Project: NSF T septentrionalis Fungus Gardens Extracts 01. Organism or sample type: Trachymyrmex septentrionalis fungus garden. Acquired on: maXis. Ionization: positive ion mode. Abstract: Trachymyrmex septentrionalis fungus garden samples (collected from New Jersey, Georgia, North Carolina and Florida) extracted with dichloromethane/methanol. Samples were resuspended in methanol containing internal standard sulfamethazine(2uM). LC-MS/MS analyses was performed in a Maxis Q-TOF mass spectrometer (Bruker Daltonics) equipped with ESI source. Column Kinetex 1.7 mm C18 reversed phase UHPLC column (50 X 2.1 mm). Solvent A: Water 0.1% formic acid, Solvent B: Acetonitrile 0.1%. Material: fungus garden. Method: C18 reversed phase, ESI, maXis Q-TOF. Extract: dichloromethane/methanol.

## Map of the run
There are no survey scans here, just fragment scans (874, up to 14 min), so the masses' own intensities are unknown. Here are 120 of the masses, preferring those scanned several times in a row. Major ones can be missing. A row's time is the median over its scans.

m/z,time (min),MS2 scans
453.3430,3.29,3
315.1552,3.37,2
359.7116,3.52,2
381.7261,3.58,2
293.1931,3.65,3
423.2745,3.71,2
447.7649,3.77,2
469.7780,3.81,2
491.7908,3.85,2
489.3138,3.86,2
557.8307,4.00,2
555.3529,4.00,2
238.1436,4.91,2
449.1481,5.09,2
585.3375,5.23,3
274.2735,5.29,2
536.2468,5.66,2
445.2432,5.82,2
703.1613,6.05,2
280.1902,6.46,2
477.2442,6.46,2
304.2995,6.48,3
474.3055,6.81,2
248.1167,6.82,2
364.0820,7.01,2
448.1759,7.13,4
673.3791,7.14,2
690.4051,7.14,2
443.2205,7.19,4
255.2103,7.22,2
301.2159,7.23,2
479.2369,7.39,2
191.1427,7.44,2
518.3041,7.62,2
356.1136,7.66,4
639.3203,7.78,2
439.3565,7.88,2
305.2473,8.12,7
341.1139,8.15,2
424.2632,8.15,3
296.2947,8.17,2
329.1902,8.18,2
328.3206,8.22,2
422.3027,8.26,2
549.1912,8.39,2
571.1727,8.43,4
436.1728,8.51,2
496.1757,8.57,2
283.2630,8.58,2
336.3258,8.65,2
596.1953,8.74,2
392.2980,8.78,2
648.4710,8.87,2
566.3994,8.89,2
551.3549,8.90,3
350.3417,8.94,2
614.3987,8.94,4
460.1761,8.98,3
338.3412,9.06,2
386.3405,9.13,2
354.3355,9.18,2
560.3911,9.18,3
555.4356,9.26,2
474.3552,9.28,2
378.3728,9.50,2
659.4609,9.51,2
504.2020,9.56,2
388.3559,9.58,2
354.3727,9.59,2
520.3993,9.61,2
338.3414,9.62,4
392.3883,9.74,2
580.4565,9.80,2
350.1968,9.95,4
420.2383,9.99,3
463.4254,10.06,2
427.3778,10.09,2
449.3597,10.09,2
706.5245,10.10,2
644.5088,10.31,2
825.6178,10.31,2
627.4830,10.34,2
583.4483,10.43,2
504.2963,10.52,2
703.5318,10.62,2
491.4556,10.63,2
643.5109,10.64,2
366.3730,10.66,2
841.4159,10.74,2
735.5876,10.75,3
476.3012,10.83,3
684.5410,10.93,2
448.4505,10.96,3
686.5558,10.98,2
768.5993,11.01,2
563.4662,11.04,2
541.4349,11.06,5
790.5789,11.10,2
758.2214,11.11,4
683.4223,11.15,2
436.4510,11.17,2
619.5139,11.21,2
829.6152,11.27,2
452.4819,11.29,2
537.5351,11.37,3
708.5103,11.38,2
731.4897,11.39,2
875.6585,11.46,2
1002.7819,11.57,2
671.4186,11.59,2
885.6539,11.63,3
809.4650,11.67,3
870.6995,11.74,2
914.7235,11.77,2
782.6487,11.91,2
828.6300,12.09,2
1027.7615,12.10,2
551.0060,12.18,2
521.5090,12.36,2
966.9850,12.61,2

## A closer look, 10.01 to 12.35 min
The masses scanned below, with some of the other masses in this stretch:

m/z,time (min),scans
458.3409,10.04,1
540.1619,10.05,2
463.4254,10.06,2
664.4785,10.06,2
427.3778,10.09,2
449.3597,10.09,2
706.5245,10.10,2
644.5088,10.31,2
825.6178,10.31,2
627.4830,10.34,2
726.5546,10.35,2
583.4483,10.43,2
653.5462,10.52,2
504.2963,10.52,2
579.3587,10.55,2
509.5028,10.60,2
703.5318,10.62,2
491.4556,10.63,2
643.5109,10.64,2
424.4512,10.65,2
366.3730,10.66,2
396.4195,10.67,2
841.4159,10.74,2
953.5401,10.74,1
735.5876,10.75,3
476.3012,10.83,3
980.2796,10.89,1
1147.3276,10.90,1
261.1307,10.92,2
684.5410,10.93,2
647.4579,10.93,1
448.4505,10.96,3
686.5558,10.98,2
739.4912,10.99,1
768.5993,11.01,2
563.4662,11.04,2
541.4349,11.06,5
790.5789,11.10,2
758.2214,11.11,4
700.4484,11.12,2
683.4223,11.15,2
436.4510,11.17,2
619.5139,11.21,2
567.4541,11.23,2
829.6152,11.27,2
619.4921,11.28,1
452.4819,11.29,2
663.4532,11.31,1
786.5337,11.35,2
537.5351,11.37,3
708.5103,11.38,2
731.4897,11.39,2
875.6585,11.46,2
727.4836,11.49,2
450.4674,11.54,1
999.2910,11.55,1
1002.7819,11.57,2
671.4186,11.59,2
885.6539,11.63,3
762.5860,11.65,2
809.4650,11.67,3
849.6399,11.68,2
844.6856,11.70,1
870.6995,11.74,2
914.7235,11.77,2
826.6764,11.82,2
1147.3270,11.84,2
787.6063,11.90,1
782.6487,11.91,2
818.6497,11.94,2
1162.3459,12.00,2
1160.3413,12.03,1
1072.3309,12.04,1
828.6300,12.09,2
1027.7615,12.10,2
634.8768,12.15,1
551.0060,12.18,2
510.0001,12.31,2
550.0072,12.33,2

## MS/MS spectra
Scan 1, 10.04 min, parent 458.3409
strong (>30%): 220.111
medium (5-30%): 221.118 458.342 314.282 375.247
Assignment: Ranked ion formulas (unconfirmed): C25H49NO4P+, score 0.09. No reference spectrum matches.

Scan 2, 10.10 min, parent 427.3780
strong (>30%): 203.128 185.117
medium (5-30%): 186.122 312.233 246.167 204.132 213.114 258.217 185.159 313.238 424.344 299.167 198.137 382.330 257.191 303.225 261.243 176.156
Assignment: Ion C26H51O4+, likely [M+H]+ of C26H50O4; structure open. Estimated probability 0.96.
Ranked candidates for C26H50O4 [M+H]+: 46% Dioctyl sebacate, CCCCCCCCOC(=O)CCCCCCCCC(=O)OCCCCCCCC | 54% other

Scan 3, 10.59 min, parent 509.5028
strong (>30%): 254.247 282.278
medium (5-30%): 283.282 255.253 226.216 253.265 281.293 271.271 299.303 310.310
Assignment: Ion C32H65N2O2+, likely [M+H]+ of C32H64N2O2; structure open. Estimated probability 0.94.
Ranked candidates for C32H64N2O2 [M+H]+: 50% N-[2-(tetradecanoylamino)ethyl]hexadecanamide, CCCCCCCCCCCCCCCC(=O)NCCNC(=O)CCCCCCCCCCCCC | 50% other

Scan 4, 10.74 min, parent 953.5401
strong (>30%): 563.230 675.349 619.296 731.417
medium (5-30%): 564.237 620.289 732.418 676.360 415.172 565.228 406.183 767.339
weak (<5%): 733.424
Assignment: Best ion formula, uncertain: C56H74N4NaO8+. Another ion of the same compound would help confirm this. Estimated probability 0.57.

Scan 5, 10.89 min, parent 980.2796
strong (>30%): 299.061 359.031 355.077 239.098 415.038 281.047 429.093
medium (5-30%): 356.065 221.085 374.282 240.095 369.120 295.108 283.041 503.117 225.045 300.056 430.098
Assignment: Likely siloxane background ion. This scan alone may not settle the call. Estimated probability 0.93.

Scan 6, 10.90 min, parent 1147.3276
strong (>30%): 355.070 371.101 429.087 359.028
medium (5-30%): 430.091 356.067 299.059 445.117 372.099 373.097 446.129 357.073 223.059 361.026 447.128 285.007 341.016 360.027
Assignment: Likely siloxane background ion. Estimated probability 0.95.

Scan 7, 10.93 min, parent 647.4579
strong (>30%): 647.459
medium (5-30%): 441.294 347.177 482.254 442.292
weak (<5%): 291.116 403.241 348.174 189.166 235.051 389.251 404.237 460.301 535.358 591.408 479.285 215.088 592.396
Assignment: Best ion formula, uncertain: C42H64O3P+. This scan alone may not settle the call.

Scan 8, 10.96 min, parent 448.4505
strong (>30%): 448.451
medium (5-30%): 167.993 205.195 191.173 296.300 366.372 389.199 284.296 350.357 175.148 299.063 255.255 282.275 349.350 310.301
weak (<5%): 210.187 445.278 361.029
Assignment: Best ion formula, uncertain: C30H58NO+. This scan alone may not settle the call.

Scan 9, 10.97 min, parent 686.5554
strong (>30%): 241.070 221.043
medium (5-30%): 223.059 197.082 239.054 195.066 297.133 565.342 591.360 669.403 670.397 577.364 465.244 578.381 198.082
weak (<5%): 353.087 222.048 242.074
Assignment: Best ion formula, uncertain: C39H76NO8+. This scan alone may not settle the call. Estimated probability 0.82.

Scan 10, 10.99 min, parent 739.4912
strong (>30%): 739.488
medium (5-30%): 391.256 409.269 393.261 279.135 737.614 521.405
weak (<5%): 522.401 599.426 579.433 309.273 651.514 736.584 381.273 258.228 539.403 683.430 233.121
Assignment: Precursor loses C4H8 to 683.430. Best ion formula, uncertain: C41H72O9P+. Another ion of the same compound would help confirm this.

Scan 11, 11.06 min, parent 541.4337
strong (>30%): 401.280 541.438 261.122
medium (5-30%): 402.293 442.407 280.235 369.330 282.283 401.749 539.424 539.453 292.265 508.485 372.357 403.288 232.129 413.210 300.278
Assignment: Best ion formula, uncertain: C30H63NaO4P+. This scan alone may not settle the call. Estimated probability 0.68.

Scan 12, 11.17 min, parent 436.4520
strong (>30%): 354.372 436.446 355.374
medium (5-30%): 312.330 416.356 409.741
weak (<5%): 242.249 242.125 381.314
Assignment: The ion is C29H58NO+. This scan alone may not settle the call. Estimated probability 0.93.

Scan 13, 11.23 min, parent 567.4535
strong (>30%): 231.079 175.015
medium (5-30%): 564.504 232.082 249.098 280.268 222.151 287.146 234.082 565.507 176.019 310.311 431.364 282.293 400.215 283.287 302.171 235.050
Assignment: Best ion formula, uncertain: C36H64KO2+. Another ion of the same compound would help confirm this.

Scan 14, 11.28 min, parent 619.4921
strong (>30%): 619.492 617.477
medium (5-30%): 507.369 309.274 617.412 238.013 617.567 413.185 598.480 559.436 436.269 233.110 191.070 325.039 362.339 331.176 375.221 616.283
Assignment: Best ion formula, uncertain: C38H67O6+.

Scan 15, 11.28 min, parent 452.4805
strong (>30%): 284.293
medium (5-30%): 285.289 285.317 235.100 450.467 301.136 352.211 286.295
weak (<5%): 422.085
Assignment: Best ion formula, uncertain: C30H62NO+. This scan alone may not settle the call.

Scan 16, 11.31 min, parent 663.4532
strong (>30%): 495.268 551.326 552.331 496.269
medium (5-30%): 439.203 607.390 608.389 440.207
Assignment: Precursor loses C4H8 to 607.390. The ion is C42H64O4P+. This scan alone may not settle the call.

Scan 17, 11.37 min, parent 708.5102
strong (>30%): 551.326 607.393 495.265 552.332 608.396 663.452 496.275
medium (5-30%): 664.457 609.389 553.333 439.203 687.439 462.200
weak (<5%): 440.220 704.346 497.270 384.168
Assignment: Precursor loses C2H7N to 663.452. Ranked ion formulas (unconfirmed): C44H71NO4P+, score 0.08. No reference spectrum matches.

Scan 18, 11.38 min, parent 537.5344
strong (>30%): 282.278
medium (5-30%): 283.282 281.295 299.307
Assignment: Tentatively N-[2-(hexadecanoylamino)ethyl]hexadecanamide, CCCCCCCCCCCCCCCC(=O)NCCNC(=O)CCCCCCCCCCCCCCC or a related isomer (C34H68N2O2, [M+H]+). Estimated probability 0.68. Likely class: Fatty Acyls.

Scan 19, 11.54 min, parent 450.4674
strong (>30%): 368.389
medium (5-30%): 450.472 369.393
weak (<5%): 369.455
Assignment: Best ion formula, uncertain: C30H60NO+. This scan alone may not settle the call. Estimated probability 0.86.

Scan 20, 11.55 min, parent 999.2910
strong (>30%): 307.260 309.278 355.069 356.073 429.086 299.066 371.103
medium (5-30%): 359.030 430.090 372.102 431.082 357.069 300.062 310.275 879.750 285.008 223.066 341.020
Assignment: Likely siloxane background ion. This scan alone may not settle the call. Estimated probability 0.93.

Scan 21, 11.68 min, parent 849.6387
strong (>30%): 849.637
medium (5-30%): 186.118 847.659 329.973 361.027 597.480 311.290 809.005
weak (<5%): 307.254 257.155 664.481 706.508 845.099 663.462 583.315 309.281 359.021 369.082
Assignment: Best ion formula, uncertain: C48H90NaO10+. Another ion of the same compound would help confirm this.

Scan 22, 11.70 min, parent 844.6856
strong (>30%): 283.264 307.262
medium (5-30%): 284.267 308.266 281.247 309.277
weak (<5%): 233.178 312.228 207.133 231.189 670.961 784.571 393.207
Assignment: Best ion formula, uncertain: C48H94NO10+. This scan alone may not settle the call. Estimated probability 0.72.

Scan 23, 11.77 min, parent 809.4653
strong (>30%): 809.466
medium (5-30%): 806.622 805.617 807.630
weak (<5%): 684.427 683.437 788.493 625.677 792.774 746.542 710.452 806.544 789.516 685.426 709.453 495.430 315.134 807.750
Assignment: Best ion formula, uncertain: C41H70NaO14+. This scan alone may not settle the call.

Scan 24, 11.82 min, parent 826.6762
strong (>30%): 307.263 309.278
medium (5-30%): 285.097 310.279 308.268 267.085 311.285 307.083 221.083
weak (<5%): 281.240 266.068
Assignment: Best ion formula, uncertain: C48H92NO9+. Another ion of the same compound would help confirm this. Estimated probability 0.64.

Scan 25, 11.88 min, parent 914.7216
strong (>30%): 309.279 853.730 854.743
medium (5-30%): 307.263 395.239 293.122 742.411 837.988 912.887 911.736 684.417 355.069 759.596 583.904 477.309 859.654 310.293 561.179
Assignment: Best ion formula, uncertain: C59H96NO6+.

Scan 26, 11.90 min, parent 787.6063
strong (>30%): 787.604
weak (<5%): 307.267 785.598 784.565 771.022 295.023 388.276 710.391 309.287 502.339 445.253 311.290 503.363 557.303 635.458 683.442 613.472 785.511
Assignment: Best ion formula, uncertain: C44H85NO8P+. The selected precursor is its M+1 isotope peak.

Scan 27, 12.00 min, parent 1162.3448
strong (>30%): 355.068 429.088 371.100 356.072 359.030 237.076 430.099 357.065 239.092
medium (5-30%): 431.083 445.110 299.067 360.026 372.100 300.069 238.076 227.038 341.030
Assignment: Likely siloxane background ion. This scan alone may not settle the call. Estimated probability 0.93.

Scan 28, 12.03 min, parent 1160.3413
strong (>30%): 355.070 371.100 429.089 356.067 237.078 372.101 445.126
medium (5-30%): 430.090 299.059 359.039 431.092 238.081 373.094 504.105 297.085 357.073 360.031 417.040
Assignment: Likely siloxane background ion. Estimated probability 0.95.

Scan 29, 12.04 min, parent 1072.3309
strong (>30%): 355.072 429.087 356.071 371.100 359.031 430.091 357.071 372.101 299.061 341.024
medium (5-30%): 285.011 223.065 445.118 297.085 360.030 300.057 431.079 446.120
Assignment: Likely siloxane background ion. Estimated probability 0.95.

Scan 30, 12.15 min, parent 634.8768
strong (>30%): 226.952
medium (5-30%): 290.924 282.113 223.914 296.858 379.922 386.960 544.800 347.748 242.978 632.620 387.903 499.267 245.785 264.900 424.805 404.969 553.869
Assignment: Likely salt cluster ion. Estimated probability 0.65.

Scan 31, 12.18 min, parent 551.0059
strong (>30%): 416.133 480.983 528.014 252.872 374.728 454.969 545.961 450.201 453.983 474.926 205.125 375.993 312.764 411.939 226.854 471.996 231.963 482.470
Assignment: Likely inorganic or metal-containing ion. Estimated probability 0.65.

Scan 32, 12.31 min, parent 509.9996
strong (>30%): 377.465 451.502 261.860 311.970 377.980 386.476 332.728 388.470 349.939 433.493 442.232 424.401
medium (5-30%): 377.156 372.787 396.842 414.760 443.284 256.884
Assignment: Likely inorganic or metal-containing ion. Estimated probability 0.65.

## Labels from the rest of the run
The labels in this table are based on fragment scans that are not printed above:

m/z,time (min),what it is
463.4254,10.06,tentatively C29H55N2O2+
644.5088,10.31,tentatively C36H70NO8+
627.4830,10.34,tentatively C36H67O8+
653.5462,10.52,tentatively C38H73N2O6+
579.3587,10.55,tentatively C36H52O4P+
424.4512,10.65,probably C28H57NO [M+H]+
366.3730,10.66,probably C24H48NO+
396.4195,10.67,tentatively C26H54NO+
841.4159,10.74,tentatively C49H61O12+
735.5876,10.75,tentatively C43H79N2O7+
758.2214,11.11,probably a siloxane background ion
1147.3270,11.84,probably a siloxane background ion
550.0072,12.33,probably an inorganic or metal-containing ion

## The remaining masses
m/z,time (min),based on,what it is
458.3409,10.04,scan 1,unknown
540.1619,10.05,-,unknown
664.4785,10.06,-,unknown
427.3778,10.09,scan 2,probably C26H50O4 [M+H]+
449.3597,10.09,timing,probably [M+Na]+ of the molecule that gives 427.3778 (C26H50O4)
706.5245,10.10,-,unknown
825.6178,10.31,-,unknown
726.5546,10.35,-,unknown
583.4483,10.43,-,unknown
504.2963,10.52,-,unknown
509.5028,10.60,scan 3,probably C32H64N2O2 [M+H]+
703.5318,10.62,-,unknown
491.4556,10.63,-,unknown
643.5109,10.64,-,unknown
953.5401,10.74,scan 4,tentatively C56H74N4NaO8+
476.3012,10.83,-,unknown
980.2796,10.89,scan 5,probably a siloxane background ion
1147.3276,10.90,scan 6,probably a siloxane background ion
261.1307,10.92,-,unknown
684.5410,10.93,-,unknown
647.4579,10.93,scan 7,tentatively C42H64O3P+
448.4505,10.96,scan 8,tentatively C30H58NO+
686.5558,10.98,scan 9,tentatively C39H76NO8+
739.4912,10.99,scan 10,tentatively C41H72O9P+
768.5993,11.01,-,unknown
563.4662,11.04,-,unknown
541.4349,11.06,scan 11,tentatively C30H63NaO4P+
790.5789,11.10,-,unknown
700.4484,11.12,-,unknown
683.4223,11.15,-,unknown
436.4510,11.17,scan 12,probably C29H58NO+
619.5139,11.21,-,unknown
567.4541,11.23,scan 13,tentatively C36H64KO2+
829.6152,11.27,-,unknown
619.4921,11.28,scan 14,tentatively C38H67O6+
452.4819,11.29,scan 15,tentatively C30H62NO+
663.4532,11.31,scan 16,probably C42H64O4P+
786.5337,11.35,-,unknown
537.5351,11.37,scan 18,"tentatively N-[2-(hexadecanoylamino)ethyl]hexadecanamide or an isomer, C34H68N2O2 [M+H]+, usually a lab contaminant"
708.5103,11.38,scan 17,unknown
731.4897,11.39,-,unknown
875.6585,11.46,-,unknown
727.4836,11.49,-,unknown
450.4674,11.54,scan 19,tentatively C30H60NO+
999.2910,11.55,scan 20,probably a siloxane background ion
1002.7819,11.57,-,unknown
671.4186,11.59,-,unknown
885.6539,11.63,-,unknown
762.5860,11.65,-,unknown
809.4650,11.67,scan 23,tentatively C41H70NaO14+
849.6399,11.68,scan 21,tentatively C48H90NaO10+
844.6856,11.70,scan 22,tentatively C48H94NO10+
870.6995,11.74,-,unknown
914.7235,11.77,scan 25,tentatively C59H96NO6+
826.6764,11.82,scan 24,tentatively C48H92NO9+
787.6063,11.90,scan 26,perhaps an isotope peak of C44H85NO8P+
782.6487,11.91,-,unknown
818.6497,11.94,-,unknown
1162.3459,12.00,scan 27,probably a siloxane background ion
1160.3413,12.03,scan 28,probably a siloxane background ion
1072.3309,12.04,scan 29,probably a siloxane background ion
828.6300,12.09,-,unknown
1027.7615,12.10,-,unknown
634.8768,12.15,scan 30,probably a salt cluster ion
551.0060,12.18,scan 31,probably an inorganic or metal-containing ion
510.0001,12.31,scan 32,probably an inorganic or metal-containing ion

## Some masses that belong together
- At 10.09 min, 2 masses probably come from one molecule, C26H50O4: 427.3778 [M+H]+ and 449.3597 [M+Na]+.